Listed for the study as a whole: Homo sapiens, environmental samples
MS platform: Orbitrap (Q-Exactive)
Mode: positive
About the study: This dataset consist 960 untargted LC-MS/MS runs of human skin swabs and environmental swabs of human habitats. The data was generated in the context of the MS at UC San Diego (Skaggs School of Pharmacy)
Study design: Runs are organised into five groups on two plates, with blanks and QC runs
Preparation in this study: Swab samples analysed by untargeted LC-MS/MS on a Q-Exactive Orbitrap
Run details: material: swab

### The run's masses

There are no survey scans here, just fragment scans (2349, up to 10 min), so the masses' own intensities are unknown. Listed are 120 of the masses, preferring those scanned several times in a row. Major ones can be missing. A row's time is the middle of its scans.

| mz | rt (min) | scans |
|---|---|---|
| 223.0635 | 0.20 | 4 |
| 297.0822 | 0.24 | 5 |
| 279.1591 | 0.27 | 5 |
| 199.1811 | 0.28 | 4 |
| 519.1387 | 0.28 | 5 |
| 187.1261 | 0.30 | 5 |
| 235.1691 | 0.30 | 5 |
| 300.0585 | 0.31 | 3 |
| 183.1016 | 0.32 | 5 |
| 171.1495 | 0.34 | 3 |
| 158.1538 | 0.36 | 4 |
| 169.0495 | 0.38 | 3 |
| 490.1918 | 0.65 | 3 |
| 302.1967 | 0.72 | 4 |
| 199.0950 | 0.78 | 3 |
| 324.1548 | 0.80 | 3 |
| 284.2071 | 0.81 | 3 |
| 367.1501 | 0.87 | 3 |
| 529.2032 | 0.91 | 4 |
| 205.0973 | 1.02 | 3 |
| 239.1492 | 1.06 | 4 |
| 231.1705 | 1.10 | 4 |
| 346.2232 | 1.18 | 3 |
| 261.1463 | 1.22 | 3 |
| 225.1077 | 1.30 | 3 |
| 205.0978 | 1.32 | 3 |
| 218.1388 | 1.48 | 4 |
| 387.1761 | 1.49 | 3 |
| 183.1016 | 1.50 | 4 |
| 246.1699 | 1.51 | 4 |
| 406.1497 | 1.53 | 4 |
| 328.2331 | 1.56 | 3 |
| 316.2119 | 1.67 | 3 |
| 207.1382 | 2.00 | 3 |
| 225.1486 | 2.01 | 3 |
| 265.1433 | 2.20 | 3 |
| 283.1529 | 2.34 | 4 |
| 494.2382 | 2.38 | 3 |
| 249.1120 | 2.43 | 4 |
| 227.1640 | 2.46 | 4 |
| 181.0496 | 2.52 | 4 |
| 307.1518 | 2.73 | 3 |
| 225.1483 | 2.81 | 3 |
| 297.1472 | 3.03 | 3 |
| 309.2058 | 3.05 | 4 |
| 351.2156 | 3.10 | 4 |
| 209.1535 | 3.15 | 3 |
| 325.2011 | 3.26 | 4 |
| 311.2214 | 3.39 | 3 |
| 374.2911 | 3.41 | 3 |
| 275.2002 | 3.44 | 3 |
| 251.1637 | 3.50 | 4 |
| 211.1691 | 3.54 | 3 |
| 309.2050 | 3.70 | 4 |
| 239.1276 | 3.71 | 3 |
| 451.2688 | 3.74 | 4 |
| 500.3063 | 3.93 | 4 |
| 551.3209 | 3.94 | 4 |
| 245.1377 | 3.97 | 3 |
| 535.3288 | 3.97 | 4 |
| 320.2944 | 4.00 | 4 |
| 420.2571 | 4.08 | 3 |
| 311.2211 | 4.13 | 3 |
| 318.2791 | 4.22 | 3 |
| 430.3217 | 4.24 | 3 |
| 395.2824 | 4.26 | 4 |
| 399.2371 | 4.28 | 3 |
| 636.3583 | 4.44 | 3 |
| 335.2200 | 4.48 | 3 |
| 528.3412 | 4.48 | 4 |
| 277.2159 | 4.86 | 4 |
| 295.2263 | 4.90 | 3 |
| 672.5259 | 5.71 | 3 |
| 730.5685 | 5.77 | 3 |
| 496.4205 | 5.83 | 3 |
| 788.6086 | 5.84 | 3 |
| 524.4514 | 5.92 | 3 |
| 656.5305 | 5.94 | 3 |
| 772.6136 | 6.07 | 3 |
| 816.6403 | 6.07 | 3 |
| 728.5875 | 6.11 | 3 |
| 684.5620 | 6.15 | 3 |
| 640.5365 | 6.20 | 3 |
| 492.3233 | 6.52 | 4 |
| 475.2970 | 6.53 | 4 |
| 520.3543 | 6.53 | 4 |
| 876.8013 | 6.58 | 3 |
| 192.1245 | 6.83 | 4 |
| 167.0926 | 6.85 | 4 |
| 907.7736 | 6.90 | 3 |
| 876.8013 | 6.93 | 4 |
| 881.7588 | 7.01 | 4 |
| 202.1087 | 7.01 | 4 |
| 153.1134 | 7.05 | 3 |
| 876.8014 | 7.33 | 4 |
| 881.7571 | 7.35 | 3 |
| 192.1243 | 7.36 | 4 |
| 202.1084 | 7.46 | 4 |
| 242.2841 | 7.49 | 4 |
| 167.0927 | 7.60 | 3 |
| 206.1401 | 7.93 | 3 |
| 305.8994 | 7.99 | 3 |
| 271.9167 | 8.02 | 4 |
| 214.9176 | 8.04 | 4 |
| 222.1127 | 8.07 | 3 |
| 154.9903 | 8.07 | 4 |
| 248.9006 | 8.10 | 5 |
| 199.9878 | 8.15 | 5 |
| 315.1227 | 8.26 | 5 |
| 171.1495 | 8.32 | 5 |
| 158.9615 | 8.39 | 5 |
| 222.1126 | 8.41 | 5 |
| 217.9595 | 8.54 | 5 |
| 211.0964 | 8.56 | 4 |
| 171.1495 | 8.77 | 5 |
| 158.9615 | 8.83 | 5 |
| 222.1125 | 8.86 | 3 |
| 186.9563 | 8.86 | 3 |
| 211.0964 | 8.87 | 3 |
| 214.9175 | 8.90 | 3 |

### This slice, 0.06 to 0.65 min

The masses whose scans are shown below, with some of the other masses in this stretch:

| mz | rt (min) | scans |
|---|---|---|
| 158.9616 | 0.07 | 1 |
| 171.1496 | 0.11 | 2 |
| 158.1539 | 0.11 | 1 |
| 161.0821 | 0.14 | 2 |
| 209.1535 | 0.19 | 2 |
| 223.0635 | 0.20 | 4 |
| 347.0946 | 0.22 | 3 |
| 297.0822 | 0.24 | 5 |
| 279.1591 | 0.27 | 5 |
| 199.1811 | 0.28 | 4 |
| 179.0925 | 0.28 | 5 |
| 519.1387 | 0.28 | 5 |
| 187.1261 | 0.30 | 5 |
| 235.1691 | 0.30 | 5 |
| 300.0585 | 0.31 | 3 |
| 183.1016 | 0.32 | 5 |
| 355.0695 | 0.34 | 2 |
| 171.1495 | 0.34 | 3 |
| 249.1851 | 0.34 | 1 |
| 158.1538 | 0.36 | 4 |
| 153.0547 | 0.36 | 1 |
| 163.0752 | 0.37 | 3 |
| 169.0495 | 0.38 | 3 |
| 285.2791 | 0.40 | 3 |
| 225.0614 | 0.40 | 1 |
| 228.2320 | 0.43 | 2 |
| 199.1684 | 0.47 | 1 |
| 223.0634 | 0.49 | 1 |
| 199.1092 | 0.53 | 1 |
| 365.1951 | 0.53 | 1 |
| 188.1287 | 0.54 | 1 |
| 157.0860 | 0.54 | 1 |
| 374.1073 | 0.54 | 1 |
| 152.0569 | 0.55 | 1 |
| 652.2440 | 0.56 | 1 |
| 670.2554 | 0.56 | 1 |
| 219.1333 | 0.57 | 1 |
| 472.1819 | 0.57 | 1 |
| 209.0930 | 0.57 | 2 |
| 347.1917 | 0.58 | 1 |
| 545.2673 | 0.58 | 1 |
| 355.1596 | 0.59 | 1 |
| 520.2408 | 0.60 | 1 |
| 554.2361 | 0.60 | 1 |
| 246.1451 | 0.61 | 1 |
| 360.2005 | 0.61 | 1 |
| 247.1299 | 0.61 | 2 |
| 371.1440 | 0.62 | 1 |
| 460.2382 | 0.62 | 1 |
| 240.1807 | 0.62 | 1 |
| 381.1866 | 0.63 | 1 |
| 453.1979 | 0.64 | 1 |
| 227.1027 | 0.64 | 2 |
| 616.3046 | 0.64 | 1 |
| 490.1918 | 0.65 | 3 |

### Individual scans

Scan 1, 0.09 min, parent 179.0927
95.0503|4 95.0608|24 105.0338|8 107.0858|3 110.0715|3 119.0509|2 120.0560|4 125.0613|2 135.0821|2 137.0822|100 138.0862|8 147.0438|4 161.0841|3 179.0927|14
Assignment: C8H11N4O+; most likely C8H10N4O as [M+H]+. No structure assigned. A better scan would help confirm this. Estimated probability 0.85.
Assigned peaks: 179.0927 = precursor | 137.0822 = C6H9N4+ loss of C2H2O | 95.0608 = C5H7N2+ loss of C3H4N2O

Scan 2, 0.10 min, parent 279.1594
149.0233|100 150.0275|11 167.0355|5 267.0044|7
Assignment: Tentatively Dibutyl phthalate, CCCCOC(=O)c1ccccc1C(=O)OCCCC or a related isomer (C16H22O4, [M+H]+). Estimated probability 0.58. Class: Benzene and substituted derivatives. A better scan would help confirm this.
Assigned peaks: 149.0233 = C8H5O3+ loss of C8H18O

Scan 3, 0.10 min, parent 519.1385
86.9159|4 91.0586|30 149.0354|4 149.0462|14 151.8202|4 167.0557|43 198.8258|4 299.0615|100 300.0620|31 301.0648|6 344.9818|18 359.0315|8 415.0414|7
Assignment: Reads as siloxane background ion. Estimated probability 0.95.

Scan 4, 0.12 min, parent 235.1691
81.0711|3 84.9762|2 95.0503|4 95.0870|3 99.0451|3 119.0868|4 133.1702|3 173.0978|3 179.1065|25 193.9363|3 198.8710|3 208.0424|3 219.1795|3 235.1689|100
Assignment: Composition C15H23O2+; not identified further.

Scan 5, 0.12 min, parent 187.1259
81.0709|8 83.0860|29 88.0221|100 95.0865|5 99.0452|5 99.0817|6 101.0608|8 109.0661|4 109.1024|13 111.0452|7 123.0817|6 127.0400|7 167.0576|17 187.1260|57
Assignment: C9H19N2S+; most likely C9H18N2S as [M+H]+. No structure assigned. A better scan would help confirm this. Estimated probability 0.83.
Assigned peaks: 187.1260 = precursor | 95.0865 = C7H11+ loss of C2H8N2S | 88.0221 = C3H6NS+ loss of C6H13N | 83.0860 = C6H11+ loss of C3H8N2S | 81.0709 = C6H9+ loss of C3H10N2S
Chance of each structure for C9H18N2S [M+H]+: 3-cyclohexyl-1,1-dimethylthiourea, CN(C)C(=S)NC1CCCCC1, p=21% | N,4-diethyl-4-methyl-1,3-thiazinan-2-imine, CCN=C1NC(C)(CC)CCS1, p=4% | other, p=75%

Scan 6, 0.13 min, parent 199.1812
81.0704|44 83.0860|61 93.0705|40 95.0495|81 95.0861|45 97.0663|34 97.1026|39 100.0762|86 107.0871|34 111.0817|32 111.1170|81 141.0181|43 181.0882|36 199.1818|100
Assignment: Tentative composition C11H23N2O+. Another ion of the same compound would help confirm this.

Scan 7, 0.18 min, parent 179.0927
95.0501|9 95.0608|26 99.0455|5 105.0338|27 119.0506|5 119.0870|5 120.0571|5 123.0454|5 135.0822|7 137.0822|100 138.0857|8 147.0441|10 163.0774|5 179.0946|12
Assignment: Tentative composition C8H11N4O+. A better scan would help confirm this. Estimated probability 0.78.
Assigned peaks: 179.0946 = precursor | 137.0822 = C6H9N4+ loss of C2H2O | 95.0608 = C5H7N2+ loss of C3H4N2O | 95.0501 = C6H7O+ loss of C2H4N4

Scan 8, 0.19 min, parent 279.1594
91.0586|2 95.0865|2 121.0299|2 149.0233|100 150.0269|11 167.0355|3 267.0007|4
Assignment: Tentatively Dibutyl phthalate, CCCCOC(=O)c1ccccc1C(=O)OCCCC or a related isomer (C16H22O4, [M+H]+). Estimated probability 0.58. Class: Benzene and substituted derivatives. A better scan would help confirm this.
Assigned peaks: 149.0233 = C8H5O3+ loss of C8H18O

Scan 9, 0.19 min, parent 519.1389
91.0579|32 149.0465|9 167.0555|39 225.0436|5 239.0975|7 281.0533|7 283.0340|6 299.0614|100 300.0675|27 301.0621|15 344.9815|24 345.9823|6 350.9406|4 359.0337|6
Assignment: Reads as siloxane background ion. Estimated probability 0.95.

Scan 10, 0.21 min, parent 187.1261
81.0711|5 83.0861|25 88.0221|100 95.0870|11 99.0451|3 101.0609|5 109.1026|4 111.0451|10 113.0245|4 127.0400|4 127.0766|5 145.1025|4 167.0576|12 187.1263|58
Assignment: [M+H]+ of C9H18N2S, probably 3-cyclohexyl-1,1-dimethylthiourea, CN(C)C(=S)NC1CCCCC1. A better scan would help confirm this. Estimated probability 0.71.
Assigned peaks: 187.1263 = precursor | 88.0221 = C3H6NS+ loss of C6H13N | 83.0861 = C6H11+ (*C1CCCCC1)
Chance of each structure for C9H18N2S [M+H]+: 3-cyclohexyl-1,1-dimethylthiourea, CN(C)C(=S)NC1CCCCC1, p=71% | other, p=29%

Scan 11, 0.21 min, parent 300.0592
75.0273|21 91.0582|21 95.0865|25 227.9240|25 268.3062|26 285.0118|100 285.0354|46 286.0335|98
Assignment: Reads as siloxane background ion. A better scan would help confirm this. Estimated probability 0.93.

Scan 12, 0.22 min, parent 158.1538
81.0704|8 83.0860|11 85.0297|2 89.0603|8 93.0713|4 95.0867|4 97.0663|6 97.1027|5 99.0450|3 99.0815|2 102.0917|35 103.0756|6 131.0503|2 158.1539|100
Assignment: C9H20NO+; most likely C9H19NO as [M+H]+. No structure assigned. Estimated probability 0.85.
Assigned peaks: 158.1539 = precursor | 102.0917 = C5H12NO+ loss of C4H8 | 99.0815 = C6H11O+ loss of C3H9N | 83.0860 = C6H11+ loss of C3H9NO | 81.0704 = C6H9+

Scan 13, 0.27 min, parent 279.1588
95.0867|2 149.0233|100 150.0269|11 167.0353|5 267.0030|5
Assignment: Tentatively Dibutyl phthalate, CCCCOC(=O)c1ccccc1C(=O)OCCCC or a related isomer (C16H22O4, [M+H]+). Estimated probability 0.58. Class: Benzene and substituted derivatives. A better scan would help confirm this.
Assigned peaks: 149.0233 = C8H5O3+ loss of C8H18O

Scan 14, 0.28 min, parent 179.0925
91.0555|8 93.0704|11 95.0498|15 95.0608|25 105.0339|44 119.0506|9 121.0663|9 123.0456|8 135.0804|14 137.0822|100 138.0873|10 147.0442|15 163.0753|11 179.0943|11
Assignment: Tentative composition C8H11N4O+. A better scan would help confirm this. Estimated probability 0.78.
Assigned peaks: 179.0943 = precursor | 137.0822 = C6H9N4+ loss of C2H2O | 95.0608 = C5H7N2+ loss of C3H4N2O | 95.0498 = C6H7O+ loss of C2H4N4

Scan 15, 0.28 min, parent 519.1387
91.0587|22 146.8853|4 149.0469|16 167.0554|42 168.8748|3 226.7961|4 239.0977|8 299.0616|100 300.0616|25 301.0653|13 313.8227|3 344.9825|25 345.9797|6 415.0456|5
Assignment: Reads as siloxane background ion. Estimated probability 0.95.

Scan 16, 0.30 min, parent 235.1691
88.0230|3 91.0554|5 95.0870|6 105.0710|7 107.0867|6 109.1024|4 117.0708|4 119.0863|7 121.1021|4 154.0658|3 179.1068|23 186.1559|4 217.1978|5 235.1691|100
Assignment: [M+H]+ of C15H22O2; best candidate, uncertain: 3,5-Ditert-butyl-4-hydroxybenzaldehyde, CC(C)(C)c1cc(C=O)cc(C(C)(C)C)c1O. A better scan would help confirm this. Estimated probability 0.67.
Assigned peaks: 235.1691 = precursor | 179.1068 = C11H15O2+ loss of C4H8 | 121.1021 = C9H13+ loss of C6H10O2 | 119.0863 = C9H11+ loss of C6H12O2 | 117.0708 = C9H9+ loss of C6H14O2 | 105.0710 = C8H9+ loss of C7H14O2
Chance of each structure for C15H22O2 [M+H]+: 3,5-Ditert-butyl-4-hydroxybenzaldehyde, CC(C)(C)c1cc(C=O)cc(C(C)(C)C)c1O, p=67% | heptyl 2-methylbenzoate, CCCCCCCOC(=O)c1ccccc1C, p=7% | other, p=26%

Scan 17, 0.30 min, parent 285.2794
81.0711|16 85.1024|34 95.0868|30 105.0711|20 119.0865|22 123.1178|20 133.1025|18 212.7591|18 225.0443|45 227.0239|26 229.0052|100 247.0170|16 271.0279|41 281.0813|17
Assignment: Tentative composition C18H37O2+. Some main peaks are unassigned, so the spectrum may be mixed.

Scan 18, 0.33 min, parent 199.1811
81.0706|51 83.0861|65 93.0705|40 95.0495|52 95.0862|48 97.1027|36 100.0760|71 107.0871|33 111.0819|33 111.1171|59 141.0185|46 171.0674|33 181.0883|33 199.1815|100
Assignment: Tentative composition C11H23N2O+. Another ion of the same compound would help confirm this.

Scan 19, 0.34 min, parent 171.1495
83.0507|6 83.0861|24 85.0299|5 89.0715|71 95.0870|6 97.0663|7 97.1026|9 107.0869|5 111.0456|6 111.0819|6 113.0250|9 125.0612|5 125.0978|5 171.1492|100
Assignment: C9H19N2O+; most likely C9H18N2O as [M+H]+. No structure assigned. Estimated probability 0.88.
Assigned peaks: 171.1492 = precursor | 89.0715 = C3H9N2O+ loss of C6H10 | 83.0861 = C6H11+ loss of C3H8N2O
Chance of each structure for C9H18N2O [M+H]+: 3-Cyclohexyl-1,1-dimethylurea, CN(C)C(=O)NC1CCCCC1, p=24% | 1-Cyclohexyl-3-ethylurea, CCNC(=O)NC1CCCCC1, p=5% | other, p=71%

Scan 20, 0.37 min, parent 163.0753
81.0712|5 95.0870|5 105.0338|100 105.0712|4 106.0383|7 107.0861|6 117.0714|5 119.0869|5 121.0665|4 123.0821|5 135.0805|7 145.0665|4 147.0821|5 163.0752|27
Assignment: C10H11O2+; most likely C10H10O2 as [M+H]+. No structure assigned. A better scan would help confirm this. Estimated probability 0.93.
Assigned peaks: 163.0752 = precursor | 135.0805 = C9H11O+ loss of CO | 107.0861 = C8H11+ loss of C2O2 | 105.0338 = C7H5O+ loss of C3H6O
Chance of each structure for C10H10O2 [M+H]+: Benzoylacetone, CC(=O)CC(=O)c1ccccc1, p=30% | Allyl benzoate, C=CCOC(=O)c1ccccc1, p=22% | cyclopropyl benzoate, O=C(OC1CC1)c1ccccc1, p=13% | other, p=35%

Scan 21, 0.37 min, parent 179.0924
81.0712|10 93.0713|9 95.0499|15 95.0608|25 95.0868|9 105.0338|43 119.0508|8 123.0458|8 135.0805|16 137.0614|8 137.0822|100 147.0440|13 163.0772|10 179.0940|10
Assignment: Tentative composition C8H11N4O+. A better scan would help confirm this. Estimated probability 0.78.
Assigned peaks: 179.0940 = precursor | 137.0822 = C6H9N4+ loss of C2H2O | 95.0608 = C5H7N2+ loss of C3H4N2O | 95.0499 = C6H7O+ loss of C2H4N4

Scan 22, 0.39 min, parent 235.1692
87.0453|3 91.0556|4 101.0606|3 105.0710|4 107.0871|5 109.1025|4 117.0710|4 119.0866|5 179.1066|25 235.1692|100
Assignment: C15H23O2+; most likely C15H22O2 as [M+H]+. No structure assigned. A better scan would help confirm this. Estimated probability 0.76.
Assigned peaks: 235.1692 = precursor | 179.1066 = C11H15O2+ loss of C4H8 | 119.0866 = C9H11+ loss of C6H12O2 | 117.0710 = C9H9+ loss of C6H14O2 | 101.0606 = C5H9O2+ loss of C10H14
Chance of each structure for C15H22O2 [M+H]+: Polygodial, CC1(C)CCCC2(C)C(C=O)C(C=O)=CCC12, p=18% | Petasol, C=C(C)C1CC2(C)C(=CC1=O)CCC(O)C2C, p=6% | (3,7-dimethyl-4-prop-1-en-2-yloct-6-en-1-yn-3-yl) acetate, C#CC(C)(OC(C)=O)C(CC=C(C)C)C(=C)C, p=3% | other, p=73%

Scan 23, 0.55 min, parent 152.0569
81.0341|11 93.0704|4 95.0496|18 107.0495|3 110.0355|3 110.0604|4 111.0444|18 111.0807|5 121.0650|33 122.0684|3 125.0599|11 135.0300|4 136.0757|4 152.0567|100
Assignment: Tentative composition C5H6N5O+.

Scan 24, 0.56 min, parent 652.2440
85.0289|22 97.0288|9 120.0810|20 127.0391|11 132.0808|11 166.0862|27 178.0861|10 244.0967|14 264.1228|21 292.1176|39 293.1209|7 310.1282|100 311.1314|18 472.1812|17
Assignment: Composition C27H42NO17+; not identified further. Estimated probability 1.00.
Assigned peaks: 472.1812 = C21H30NO11+ loss of C6H12O6 | 310.1282 = C15H20NO6+ | 292.1176 = C15H18NO5+ | 264.1228 = C14H18NO4+ | 244.0967 = C14H14NO3+ | 178.0861 = C10H12NO2+ | 166.0862 = C9H12NO2+ | 132.0808 = C9H10N+ | 127.0391 = C6H7O3+ | 120.0810 = C8H10N+ | 97.0288 = C5H5O2+ | 85.0289 = C4H5O2+

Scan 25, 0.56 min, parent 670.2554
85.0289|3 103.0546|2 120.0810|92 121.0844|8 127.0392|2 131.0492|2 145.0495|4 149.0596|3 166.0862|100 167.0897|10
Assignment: Tentative composition C27H44NO18+. Another ion of the same compound would help confirm this. Estimated probability 0.77.
Assigned peaks: 166.0862 = C9H12NO2+ | 120.0810 = C8H10N+

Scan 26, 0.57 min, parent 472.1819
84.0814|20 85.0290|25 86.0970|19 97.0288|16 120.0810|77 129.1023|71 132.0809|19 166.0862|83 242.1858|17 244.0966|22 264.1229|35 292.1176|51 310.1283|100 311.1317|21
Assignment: Composition C21H30NO11+; not identified further. Another ion of the same compound would help confirm this. Estimated probability 0.93.
Assigned peaks: 310.1283 = C15H20NO6+ loss of C6H10O5 | 292.1176 = C15H18NO5+ loss of C6H12O6 | 264.1229 = C14H18NO4+ | 244.0966 = C14H14NO3+ | 166.0862 = C9H12NO2+ | 132.0809 = C9H10N+ | 120.0810 = C8H10N+ | 97.0288 = C5H5O2+ | 86.0970 = C5H12N+ | 85.0290 = C4H5O2+ | 84.0814 = C5H10N+

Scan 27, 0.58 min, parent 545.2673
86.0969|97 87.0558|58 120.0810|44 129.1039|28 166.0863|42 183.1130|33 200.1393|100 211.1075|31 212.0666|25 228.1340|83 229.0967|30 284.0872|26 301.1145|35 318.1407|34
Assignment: C21H37N8O9+; most likely C21H36N8O9 as [M+H]+. No structure assigned. Estimated probability 0.98. Class: Polypeptides.
Assigned peaks: 318.1407 = C11H20N5O6+ | 301.1145 = C11H17N4O6+ | 284.0872 = C11H14N3O6+ | 229.0967 = C13H13N2O2+ | 228.1340 = C10H18N3O3+ | 212.0666 = C8H10N3O4+ | 211.1075 = C10H15N2O3+ | 200.1393 = C9H18N3O2+ | 183.1130 = C9H15N2O2+ | 166.0863 = C9H12NO2+ | 120.0810 = C8H10N+ | 87.0558 = C3H7N2O+ | 86.0969 = C5H12N+

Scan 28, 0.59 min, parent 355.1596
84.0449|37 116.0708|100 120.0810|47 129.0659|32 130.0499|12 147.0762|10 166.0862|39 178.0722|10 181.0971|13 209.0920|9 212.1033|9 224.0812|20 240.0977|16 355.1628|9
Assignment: C15H23N4O6+; most likely C15H22N4O6 as [M+H]+. No structure assigned. Estimated probability 0.97.
Assigned peaks: 355.1628 = precursor | 240.0977 = C10H14N3O4+ loss of C5H9NO2 | 224.0812 = C13H10N3O+ | 212.1033 = C9H14N3O3+ loss of C6H9NO3 | 209.0920 = C10H13N2O3+ loss of C5H10N2O3 | 181.0971 = C9H13N2O2+ loss of C6H10N2O4 | 166.0862 = C9H12NO2+ loss of C6H11N3O4 | 147.0762 = C5H11N2O3+ | 130.0499 = C5H8NO3+ | 129.0659 = C5H9N2O2+ | 120.0810 = C8H10N+ | 116.0708 = C5H10NO2+ | 84.0449 = C4H6NO+
Chance of each structure for C15H22N4O6 [M+H]+: NC(=O)CCC(NC(=O)C1CCC(=O)N1)C(=O)N1CCCC1C(=O)O (in silico), p=21% | other, p=79%

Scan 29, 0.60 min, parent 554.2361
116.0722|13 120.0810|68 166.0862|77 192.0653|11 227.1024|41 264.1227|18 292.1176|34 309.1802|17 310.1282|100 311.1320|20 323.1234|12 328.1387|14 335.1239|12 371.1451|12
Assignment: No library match. Formula: undetermined. Small ions: 120.0810 C8H10N+.

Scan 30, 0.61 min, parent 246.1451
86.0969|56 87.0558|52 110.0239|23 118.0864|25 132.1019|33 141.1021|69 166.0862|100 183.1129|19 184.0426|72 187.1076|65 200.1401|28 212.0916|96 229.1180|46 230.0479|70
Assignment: C10H20N3O4+; most likely C10H19N3O4 as [M+H]+. No structure assigned. Estimated probability 0.97. Class: Carboxylic acids and derivatives.
Assigned peaks: 229.1180 = C10H17N2O4+ loss of NH3 | 200.1401 = C9H18N3O2+ loss of CH2O2 | 187.1076 = C8H15N2O3+ loss of C2H5NO | 183.1129 = C9H15N2O2+ loss of CH5NO2 | 166.0862 = C9H12NO2+ | 141.1021 = C7H13N2O+ loss of C3H7NO3 | 132.1019 = C6H14NO2+ loss of C4H6N2O2 | 118.0864 = C5H12NO2+ loss of C5H8N2O2 | 110.0239 = C5H4NO2+ | 87.0558 = C3H7N2O+ loss of C7H13NO3 | 86.0969 = C5H12N+ loss of C5H8N2O4

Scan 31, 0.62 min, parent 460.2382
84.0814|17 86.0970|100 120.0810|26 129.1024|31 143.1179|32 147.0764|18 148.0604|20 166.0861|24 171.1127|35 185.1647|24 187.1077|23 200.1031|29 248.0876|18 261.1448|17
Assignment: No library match. Formula: undetermined. Small ions: 147.0764 C5H11N2O3+, 129.1024 C6H13N2O+, 120.0810 C8H10N+, 86.0970 C5H12N+, 84.0814 C5H10N+.

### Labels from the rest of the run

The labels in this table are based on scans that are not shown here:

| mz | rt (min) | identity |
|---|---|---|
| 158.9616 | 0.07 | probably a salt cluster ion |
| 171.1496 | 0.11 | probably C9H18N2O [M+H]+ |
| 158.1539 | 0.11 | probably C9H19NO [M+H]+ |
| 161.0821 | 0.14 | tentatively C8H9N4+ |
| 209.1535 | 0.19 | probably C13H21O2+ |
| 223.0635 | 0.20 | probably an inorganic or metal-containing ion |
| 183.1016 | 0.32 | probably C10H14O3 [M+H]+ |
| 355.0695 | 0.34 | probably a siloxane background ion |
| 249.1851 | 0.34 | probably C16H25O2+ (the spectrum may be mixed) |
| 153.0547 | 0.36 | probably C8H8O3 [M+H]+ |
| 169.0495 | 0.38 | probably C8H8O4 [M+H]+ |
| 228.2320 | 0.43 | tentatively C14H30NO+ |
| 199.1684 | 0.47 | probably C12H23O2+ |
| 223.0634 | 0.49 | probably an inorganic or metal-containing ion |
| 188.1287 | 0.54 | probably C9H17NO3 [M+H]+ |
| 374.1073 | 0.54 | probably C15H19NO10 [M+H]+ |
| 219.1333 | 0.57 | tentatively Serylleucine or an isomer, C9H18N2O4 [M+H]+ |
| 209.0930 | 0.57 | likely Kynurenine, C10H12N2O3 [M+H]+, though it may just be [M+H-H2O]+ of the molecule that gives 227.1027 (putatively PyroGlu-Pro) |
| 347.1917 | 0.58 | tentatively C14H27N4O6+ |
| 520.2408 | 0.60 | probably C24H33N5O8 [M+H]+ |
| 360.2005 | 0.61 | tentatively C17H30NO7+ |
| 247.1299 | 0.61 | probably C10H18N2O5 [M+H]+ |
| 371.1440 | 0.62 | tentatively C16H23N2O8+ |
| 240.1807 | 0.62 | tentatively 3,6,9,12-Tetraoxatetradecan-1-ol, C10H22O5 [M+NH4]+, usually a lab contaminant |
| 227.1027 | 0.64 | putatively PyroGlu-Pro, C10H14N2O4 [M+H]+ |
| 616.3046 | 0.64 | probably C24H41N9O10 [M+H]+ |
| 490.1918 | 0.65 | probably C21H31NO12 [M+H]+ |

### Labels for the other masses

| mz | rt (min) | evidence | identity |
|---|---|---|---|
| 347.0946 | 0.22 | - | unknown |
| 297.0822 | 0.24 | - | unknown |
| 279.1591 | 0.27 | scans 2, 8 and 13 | tentatively Dibutyl phthalate or an isomer, C16H22O4 [M+H]+, usually a lab contaminant |
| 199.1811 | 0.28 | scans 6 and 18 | tentatively C11H23N2O+ |
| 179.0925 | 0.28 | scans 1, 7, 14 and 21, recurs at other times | probably C8H10N4O [M+H]+ (perhaps background, or a peak's tail) |
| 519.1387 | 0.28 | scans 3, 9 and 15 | probably a siloxane background ion |
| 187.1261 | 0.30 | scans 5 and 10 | likely 3-cyclohexyl-1,1-dimethylthiourea, C9H18N2S [M+H]+ |
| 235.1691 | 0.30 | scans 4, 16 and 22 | tentatively 3,5-Ditert-butyl-4-hydroxybenzaldehyde, C15H22O2 [M+H]+, usually a lab contaminant |
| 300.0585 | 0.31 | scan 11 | probably a siloxane background ion |
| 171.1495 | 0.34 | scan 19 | probably C9H18N2O [M+H]+ |
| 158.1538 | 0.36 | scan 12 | probably C9H19NO [M+H]+ |
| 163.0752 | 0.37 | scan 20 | probably C10H10O2 [M+H]+ |
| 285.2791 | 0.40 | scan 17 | tentatively C18H37O2+ (the spectrum may be mixed) |
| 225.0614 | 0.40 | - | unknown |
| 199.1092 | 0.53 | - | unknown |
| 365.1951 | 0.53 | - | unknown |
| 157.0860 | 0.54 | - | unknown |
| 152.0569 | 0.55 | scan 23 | tentatively C5H6N5O+ |
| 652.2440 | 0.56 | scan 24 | C27H42NO17+ |
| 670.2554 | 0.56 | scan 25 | tentatively C27H44NO18+ |
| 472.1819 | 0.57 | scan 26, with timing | probably [M+H-H2O]+ of the molecule that gives 490.1918 (C21H31NO12) |
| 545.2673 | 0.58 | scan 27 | probably C21H36N8O9 [M+H]+ |
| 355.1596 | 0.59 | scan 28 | probably C15H22N4O6 [M+H]+ |
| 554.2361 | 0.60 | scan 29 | unknown |
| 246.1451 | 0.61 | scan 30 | probably C10H19N3O4 [M+H]+ |
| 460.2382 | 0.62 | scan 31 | unknown |
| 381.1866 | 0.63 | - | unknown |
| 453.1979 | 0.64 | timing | probably [2M+H]+ of the molecule that gives 227.1027 (putatively PyroGlu-Pro) |

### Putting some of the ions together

- At 0.64 min, 2 masses probably come from one molecule, putatively PyroGlu-Pro (C10H14N2O4): 227.1027 [M+H]+ and 453.1979 [2M+H]+.
- At 0.65 min, 2 masses probably come from one molecule, C21H31NO12: 490.1918 [M+H]+ and 472.1819 [M+H-H2O]+.